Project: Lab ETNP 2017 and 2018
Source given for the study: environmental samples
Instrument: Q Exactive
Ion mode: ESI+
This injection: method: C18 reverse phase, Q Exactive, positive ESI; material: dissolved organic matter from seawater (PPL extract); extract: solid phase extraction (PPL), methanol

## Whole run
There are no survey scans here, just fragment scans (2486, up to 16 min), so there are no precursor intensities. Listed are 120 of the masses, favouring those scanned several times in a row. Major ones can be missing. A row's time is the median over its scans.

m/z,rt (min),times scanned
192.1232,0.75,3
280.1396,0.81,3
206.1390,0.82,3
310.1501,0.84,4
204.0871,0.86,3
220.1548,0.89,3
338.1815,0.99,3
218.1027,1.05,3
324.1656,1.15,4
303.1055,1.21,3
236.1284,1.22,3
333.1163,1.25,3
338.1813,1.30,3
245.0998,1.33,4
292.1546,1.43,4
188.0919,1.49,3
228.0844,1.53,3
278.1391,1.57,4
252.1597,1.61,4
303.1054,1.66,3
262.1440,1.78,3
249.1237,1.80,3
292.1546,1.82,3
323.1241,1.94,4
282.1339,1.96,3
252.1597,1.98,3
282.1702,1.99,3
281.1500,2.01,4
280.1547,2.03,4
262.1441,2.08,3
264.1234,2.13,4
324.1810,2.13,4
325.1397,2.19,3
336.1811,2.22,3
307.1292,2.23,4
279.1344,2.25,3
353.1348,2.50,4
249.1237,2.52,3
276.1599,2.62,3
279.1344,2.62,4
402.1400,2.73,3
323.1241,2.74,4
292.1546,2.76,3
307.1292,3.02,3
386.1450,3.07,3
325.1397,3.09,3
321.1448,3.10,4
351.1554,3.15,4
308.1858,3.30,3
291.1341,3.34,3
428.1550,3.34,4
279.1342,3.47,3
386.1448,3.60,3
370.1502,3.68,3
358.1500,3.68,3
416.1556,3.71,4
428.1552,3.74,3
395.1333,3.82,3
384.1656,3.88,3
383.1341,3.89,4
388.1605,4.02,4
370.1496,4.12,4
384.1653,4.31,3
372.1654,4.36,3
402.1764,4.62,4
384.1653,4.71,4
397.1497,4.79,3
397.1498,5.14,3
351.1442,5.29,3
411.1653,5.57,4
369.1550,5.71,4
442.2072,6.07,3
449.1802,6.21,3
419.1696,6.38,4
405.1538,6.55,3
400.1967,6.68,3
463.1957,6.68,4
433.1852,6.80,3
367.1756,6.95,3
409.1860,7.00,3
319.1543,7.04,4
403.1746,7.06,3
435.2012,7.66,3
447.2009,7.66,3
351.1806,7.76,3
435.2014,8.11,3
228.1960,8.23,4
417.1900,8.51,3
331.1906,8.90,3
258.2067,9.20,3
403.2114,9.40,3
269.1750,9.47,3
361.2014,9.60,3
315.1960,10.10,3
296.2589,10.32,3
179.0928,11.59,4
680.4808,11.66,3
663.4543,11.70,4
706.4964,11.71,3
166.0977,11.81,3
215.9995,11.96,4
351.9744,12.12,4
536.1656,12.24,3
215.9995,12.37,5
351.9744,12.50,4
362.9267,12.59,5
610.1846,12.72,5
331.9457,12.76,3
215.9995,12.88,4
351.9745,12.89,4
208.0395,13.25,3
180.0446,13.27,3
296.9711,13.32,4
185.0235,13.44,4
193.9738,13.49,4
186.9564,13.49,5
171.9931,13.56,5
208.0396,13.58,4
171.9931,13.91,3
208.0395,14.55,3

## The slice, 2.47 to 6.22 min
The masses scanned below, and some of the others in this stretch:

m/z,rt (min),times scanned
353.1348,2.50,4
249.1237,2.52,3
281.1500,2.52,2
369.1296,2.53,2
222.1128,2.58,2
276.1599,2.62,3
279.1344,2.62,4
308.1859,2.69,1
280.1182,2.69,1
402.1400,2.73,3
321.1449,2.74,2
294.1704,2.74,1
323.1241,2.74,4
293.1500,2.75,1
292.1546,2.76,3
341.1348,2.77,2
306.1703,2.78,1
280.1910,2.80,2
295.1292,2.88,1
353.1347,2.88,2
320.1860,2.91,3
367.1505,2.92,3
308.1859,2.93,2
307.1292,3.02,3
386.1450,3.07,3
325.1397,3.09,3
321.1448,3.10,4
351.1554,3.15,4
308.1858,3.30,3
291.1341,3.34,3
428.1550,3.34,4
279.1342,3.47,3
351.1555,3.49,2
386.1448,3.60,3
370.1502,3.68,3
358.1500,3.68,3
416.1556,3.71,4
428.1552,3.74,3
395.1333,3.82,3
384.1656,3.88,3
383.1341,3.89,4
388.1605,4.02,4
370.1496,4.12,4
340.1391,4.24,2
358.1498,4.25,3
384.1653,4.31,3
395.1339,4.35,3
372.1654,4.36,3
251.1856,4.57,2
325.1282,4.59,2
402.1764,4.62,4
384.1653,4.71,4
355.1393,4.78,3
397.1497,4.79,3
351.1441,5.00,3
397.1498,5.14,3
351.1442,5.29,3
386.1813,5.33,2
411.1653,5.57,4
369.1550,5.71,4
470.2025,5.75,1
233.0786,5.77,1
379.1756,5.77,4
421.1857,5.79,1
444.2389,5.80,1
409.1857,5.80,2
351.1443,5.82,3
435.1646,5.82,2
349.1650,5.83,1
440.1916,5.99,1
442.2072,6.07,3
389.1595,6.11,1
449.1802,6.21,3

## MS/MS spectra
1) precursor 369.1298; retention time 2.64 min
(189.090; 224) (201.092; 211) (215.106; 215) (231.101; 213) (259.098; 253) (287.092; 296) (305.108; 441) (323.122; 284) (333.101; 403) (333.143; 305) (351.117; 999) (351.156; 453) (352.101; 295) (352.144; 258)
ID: Tentative composition C16H21N2O8+. A better scan would help confirm this.

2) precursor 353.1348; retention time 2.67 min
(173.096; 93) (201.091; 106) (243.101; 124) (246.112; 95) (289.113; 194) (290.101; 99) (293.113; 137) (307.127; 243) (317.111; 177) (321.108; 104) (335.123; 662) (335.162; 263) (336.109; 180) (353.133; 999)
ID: Tentative composition C16H21N2O7+.

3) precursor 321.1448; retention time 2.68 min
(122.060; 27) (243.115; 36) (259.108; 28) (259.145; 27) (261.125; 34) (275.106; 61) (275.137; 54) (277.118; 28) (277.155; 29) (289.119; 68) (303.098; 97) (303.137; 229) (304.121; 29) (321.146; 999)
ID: Ion formula C16H21N2O5+; adduct and structure open. A better scan would help confirm this.

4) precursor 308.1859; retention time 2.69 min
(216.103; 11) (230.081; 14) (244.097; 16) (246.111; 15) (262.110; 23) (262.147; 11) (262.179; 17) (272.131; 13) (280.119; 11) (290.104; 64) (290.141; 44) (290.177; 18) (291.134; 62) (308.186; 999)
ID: Tentative composition C17H26NO4+. A better scan would help confirm this.

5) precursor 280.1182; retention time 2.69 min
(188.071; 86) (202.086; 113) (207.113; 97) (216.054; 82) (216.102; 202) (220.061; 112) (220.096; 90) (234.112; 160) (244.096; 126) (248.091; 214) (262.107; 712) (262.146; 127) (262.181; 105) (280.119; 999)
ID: Ion formula C14H18NO5+; adduct and structure open. A better scan would help confirm this.

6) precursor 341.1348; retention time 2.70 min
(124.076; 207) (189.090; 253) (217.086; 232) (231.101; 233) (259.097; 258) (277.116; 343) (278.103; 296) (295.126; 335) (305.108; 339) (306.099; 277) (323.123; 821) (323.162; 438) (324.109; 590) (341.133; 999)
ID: Ion formula C15H21N2O7+; adduct and structure open. Estimated probability 0.95.
Peak formulas, by exact mass:
  124.076: C7H10NO+
  189.090: C12H13O2+
  217.086: C13H13O3+
  231.101: C14H15O3+
  278.103: C14H16NO5+
  306.099: C15H16NO6+
  324.109: C15H18NO7+
  341.133: precursor

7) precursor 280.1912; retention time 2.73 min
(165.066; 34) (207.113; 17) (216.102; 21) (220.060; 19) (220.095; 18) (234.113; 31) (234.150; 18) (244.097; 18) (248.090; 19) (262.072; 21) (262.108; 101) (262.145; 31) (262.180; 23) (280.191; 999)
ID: Tentative composition C16H26NO3+. A better scan would help confirm this.

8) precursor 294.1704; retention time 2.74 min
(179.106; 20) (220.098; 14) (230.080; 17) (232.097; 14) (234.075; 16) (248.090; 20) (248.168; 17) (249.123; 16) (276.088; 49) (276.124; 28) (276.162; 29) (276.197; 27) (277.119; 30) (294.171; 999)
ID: Tentative composition C16H24NO4+.

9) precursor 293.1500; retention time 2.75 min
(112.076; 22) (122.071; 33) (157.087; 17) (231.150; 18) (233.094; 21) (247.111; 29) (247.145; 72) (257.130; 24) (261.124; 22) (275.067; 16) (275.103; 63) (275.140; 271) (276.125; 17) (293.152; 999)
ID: Precursor loses H2O to 275.140, CH2O2 to 247.145. Candidate ion formulas, none certain: C15H21N2O4+, score 0.94. If right, neutral C15H20N2O4, [M+H]+. If C15H21N2O4+: fragments: 275.140 C15H19N2O3+, 261.124 C14H17N2O3+, 247.145 C14H19N2O2+, 231.150 C14H19N2O+, 157.087 C8H13O3+, 112.076 C6H10NO+. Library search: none.

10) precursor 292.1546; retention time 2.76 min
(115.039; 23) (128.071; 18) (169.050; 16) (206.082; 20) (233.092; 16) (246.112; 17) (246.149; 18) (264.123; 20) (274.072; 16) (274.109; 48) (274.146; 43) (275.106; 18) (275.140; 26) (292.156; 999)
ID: Ion C16H22NO4+, likely [M+H]+ of C16H21NO4; structure open. Estimated probability 0.80.
Peak formulas, by exact mass:
  115.039: C5H7O3+
  128.071: C6H10NO2+
  169.050: C8H9O4+
  206.082: C11H12NO3+
  246.112: C14H16NO3+
  246.149: C15H20NO2+
  264.123: C14H18NO4+
  292.156: precursor
Structure candidates for C16H21NO4 [M+H]+, most likely first:
  4-cyano-4-(3,4-dimethoxyphenyl)-5-methylhexanoic acid, COc1ccc(C(C#N)(CCC(=O)O)C(C)C)cc1OC (20%)
  something else (80%)

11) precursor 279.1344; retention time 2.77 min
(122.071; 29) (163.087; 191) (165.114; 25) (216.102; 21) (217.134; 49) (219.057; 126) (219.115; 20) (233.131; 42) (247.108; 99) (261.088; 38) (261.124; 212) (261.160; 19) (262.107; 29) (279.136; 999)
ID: Precursor loses NH3 to 262.107, H2O to 261.124, CH4O to 247.108. Fragments with one fitting formula: 122.071 C6H8N3+. Formula: undetermined. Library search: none.

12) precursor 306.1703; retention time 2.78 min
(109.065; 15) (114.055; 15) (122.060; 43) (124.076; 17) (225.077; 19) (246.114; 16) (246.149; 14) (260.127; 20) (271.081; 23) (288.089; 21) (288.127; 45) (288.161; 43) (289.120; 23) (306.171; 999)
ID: Ion C17H24NO4+, likely [M+H]+ of C17H23NO4; structure open. Estimated probability 0.81.
Peak formulas, by exact mass:
  109.065: C7H9O+
  114.055: C5H8NO2+
  122.060: C7H8NO+
  124.076: C7H10NO+
  246.114: C14H16NO3+
  246.149: C15H20NO2+
  288.161: C17H22NO3+
  306.171: precursor
Structure candidates for C17H23NO4 [M+H]+, most likely first:
  COc1ccc(NC(=O)C2CCC(C)(C(=O)O)C2(C)C)cc1 (15%)
  something else (85%)

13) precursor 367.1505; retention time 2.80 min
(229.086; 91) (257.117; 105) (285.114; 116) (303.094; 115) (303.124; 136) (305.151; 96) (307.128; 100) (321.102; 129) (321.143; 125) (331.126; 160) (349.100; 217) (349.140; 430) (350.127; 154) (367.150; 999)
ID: Tentative composition C17H23N2O7+. A better scan would help confirm this. Estimated probability 0.82.
Peak formulas, by exact mass:
  229.086: C14H13O3+
  257.117: C16H17O3+
  305.151: C16H21N2O4+
  307.128: C15H19N2O5+
  349.140: C17H21N2O6+
  367.150: precursor

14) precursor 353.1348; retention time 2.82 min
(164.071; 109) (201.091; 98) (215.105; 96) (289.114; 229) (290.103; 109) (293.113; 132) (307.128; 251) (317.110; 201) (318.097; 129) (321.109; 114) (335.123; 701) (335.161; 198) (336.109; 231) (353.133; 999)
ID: Precursor loses NH3 to 336.109, CH4O to 321.109, H2O + NH3 to 318.097, C2H4O2 to 293.113. Formula: undetermined. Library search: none.

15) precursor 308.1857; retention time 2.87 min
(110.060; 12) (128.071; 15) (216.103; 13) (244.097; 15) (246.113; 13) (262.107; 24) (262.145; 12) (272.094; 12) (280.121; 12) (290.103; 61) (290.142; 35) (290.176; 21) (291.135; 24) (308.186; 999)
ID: Tentative composition C17H26NO4+. A better scan would help confirm this.

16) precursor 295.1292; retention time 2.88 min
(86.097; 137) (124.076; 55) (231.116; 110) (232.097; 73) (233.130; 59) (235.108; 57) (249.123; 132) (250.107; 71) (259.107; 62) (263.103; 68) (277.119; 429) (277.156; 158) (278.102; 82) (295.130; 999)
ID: Ion C14H19N2O5+, likely [M+H]+ of C14H18N2O5; structure open. Estimated probability 0.78.
Peak formulas, by exact mass:
  86.097: C5H12N+
  124.076: C7H10NO+
  232.097: C13H14NO3+
  235.108: C12H15N2O3+
  249.123: C13H17N2O3+
  250.107: C13H16NO4+
  259.107: C14H15N2O3+
  263.103: C13H15N2O4+
  277.119: C14H17N2O4+
  278.102: C14H16NO5+
  295.130: precursor

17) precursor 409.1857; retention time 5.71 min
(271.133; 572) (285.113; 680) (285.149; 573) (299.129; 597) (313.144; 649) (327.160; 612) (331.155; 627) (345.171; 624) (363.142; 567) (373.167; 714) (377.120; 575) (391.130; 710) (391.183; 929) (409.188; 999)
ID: Ion C21H29O8+, likely [M+H]+ of C21H28O8; structure open. Estimated probability 0.89.
Peak formulas, by exact mass:
  271.133: C17H19O3+
  285.149: C18H21O3+
  299.129: C18H19O4+
  313.144: C19H21O4+
  327.160: C20H23O4+
  331.155: C19H23O5+
  345.171: C20H25O5+
  373.167: C21H25O6+
  409.188: precursor

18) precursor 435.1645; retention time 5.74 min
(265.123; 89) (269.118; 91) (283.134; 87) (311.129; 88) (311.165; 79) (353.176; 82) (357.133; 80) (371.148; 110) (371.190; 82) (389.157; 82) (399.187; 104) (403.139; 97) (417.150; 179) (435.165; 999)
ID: Ion C22H27O9+, likely [M+H]+ of C22H26O9; structure open. Estimated probability 0.77.
Peak formulas, by exact mass:
  265.123: C18H17O2+
  269.118: C17H17O3+
  283.134: C18H19O3+
  311.129: C19H19O4+
  311.165: C20H23O3+
  357.133: C20H21O6+
  403.139: C21H23O8+
  435.165: precursor

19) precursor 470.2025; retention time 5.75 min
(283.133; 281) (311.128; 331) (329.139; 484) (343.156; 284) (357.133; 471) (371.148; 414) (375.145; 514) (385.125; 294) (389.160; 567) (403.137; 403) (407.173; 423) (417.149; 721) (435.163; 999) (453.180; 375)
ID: Ion C22H32NO10+, likely [M+NH4]+ of C22H28O10; structure open. Estimated probability 0.91.
Peak formulas, by exact mass:
  311.128: C19H19O4+
  329.139: C19H21O5+
  343.156: C20H23O5+
  357.133: C20H21O6+
  371.148: C21H23O6+
  375.145: C20H23O7+
  389.160: C21H25O7+

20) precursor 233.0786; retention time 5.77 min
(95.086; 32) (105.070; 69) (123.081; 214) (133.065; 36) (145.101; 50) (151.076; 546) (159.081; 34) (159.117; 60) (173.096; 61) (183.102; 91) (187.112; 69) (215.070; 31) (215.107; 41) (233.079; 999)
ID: Ion C11H14NaO4+, likely [M+Na]+ of C11H14O4; structure open. Estimated probability 0.76.
Peak formulas, by exact mass:
  95.086: C7H11+
  105.070: C8H9+
  123.081: C8H11O+
  133.065: C9H9O+
  151.076: C9H11O2+
  159.081: C11H11O+
  233.079: precursor

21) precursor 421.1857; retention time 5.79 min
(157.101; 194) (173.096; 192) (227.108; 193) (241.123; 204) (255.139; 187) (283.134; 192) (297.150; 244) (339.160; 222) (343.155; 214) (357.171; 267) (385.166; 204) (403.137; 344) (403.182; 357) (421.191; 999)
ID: Tentative composition C22H29O8+. Estimated probability 0.58.
Peak formulas, by exact mass:
  157.101: C12H13+
  173.096: C12H13O+
  227.108: C15H15O2+
  241.123: C16H17O2+
  255.139: C17H19O2+
  283.134: C18H19O3+
  297.150: C19H21O3+
  339.160: C21H23O4+
  343.155: C20H23O5+
  357.171: C21H25O5+
  385.166: C22H25O6+
  421.191: precursor

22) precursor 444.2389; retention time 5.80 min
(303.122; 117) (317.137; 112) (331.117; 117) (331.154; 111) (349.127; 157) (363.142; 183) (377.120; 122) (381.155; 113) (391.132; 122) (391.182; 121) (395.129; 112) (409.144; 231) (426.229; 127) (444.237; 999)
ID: Tentative composition C25H34NO6+. A better scan would help confirm this.

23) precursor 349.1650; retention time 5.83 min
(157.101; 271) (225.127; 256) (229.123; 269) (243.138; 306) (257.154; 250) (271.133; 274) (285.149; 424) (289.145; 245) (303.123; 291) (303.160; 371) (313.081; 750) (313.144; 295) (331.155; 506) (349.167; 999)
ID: Ion C19H25O6+, likely [M+H]+ of C19H24O6; structure open. Estimated probability 0.89.
Peak formulas, by exact mass:
  157.101: C12H13+
  225.127: C16H17O+
  229.123: C15H17O2+
  243.138: C16H19O2+
  257.154: C17H21O2+
  271.133: C17H19O3+
  285.149: C18H21O3+
  289.145: C17H21O4+
  303.123: C17H19O5+
  303.160: C18H23O4+
  313.144: C19H21O4+
  331.155: C19H23O5+
  349.167: precursor

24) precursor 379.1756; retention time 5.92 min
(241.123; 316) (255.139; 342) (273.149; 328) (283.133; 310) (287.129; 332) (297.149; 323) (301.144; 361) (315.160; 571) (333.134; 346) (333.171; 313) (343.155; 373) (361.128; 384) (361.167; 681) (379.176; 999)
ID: Ion C20H27O7+, likely [M+H]+ of C20H26O7; structure open. Estimated probability 0.91.
Peak formulas, by exact mass:
  241.123: C16H17O2+
  255.139: C17H19O2+
  273.149: C17H21O3+
  283.133: C18H19O3+
  287.129: C17H19O4+
  297.149: C19H21O3+
  301.144: C18H21O4+
  315.160: C19H23O4+
  333.134: C18H21O6+
  333.171: C19H25O5+
  343.155: C20H23O5+
  379.176: precursor

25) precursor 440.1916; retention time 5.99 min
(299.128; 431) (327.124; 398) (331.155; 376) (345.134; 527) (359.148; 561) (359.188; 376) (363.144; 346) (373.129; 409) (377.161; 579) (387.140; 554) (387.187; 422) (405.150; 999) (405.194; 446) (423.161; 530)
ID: Ion C21H30NO9+, likely [M+NH4]+ of C21H26O9; structure open. Estimated probability 0.95.
Peak formulas, by exact mass:
  299.128: C18H19O4+
  327.124: C19H19O5+
  331.155: C19H23O5+
  345.134: C19H21O6+
  359.148: C20H23O6+
  363.144: C19H23O7+
  373.129: C20H21O7+
  377.161: C20H25O7+

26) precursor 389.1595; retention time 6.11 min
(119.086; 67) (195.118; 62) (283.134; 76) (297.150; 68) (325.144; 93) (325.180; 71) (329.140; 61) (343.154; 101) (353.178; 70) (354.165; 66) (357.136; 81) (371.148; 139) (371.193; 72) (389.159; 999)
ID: Ion formula C21H25O7+; adduct and structure open. Estimated probability 0.98.
Peak formulas, by exact mass:
  119.086: C9H11+
  195.118: C15H15+
  283.134: C18H19O3+
  297.150: C19H21O3+
  325.144: C20H21O4+
  343.154: C20H23O5+
  389.159: precursor

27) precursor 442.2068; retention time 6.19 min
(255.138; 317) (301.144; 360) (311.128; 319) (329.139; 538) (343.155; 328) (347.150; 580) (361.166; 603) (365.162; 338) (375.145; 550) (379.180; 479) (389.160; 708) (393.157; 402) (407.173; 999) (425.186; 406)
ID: Ion C21H32NO9+, likely [M+NH4]+ of C21H28O9; structure open. Estimated probability 0.97.
Peak formulas, by exact mass:
  301.144: C18H21O4+
  311.128: C19H19O4+
  329.139: C19H21O5+
  343.155: C20H23O5+
  347.150: C19H23O6+
  361.166: C20H25O6+
  375.145: C20H23O7+
  389.160: C21H25O7+

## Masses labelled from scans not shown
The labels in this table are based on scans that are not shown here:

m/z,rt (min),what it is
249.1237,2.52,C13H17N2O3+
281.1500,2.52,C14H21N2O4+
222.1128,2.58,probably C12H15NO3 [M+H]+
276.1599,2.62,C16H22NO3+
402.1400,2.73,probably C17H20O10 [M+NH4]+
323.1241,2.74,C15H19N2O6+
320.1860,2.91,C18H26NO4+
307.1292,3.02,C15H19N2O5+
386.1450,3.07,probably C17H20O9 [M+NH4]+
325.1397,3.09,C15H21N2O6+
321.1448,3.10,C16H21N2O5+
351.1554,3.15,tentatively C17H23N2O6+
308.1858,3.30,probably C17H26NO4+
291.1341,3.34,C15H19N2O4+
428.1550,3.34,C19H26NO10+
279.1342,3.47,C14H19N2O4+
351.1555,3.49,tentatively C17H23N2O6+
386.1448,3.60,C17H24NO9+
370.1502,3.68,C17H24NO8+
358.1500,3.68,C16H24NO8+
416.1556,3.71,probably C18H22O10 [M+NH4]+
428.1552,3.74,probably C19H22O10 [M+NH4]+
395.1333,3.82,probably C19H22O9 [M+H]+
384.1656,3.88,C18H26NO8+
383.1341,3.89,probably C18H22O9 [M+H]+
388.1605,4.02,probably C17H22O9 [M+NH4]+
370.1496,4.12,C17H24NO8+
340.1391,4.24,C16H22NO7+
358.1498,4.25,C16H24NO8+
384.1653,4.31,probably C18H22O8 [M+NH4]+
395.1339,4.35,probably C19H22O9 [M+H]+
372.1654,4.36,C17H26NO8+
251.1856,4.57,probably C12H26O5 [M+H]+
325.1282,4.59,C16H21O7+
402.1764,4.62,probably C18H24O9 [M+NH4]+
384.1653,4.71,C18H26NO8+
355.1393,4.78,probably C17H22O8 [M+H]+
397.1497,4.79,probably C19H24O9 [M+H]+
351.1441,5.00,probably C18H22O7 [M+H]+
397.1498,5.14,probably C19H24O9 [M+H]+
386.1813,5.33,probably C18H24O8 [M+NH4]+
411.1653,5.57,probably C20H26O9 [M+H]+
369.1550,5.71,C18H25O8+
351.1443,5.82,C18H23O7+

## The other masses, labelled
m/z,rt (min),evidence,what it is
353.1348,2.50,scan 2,tentatively C16H21N2O7+
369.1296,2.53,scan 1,tentatively C16H21N2O8+
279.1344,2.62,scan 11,unknown
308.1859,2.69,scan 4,tentatively C17H26NO4+
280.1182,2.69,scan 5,probably C14H18NO5+
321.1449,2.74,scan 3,probably C16H21N2O5+
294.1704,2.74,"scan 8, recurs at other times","tentatively C16H24NO4+ (perhaps background, or a peak's tail)"
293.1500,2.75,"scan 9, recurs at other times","unknown (perhaps background, or a peak's tail)"
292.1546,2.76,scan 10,probably C16H21NO4 [M+H]+
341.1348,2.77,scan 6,C15H21N2O7+
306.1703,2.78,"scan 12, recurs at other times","probably C17H23NO4 [M+H]+ (perhaps background, or a peak's tail)"
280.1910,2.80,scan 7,tentatively C16H26NO3+
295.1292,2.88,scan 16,probably C14H18N2O5 [M+H]+
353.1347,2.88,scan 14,unknown
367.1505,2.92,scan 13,tentatively C17H23N2O7+
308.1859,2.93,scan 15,tentatively C17H26NO4+
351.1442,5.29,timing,probably [M+H-H2O]+ of the molecule that gives 386.1813 (C18H24O8)
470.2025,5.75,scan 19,probably C22H28O10 [M+NH4]+
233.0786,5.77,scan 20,probably C11H14O4 [M+Na]+
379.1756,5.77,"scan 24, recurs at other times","probably C20H26O7 [M+H]+ (perhaps background, or a peak's tail)"
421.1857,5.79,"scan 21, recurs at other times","tentatively C22H29O8+ (perhaps background, or a peak's tail)"
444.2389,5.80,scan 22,tentatively C25H34NO6+
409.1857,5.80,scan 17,probably C21H28O8 [M+H]+
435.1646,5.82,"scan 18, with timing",probably [M+H-H2O]+ of the molecule that gives 470.2025 (C22H28O10)
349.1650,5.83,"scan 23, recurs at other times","probably C19H24O6 [M+H]+ (perhaps background, or a peak's tail)"
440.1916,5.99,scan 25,probably C21H26O9 [M+NH4]+
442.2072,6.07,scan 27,probably C21H28O9 [M+NH4]+
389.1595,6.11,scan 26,C21H25O7+
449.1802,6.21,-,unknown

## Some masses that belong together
- At 5.33 min, 2 masses probably come from one molecule, C18H24O8: 386.1813 [M+NH4]+ and 351.1442 [M+H-H2O]+.
- At 5.75 min, 2 masses probably come from one molecule, C22H28O10: 470.2025 [M+NH4]+ and 435.1646 [M+H-H2O]+.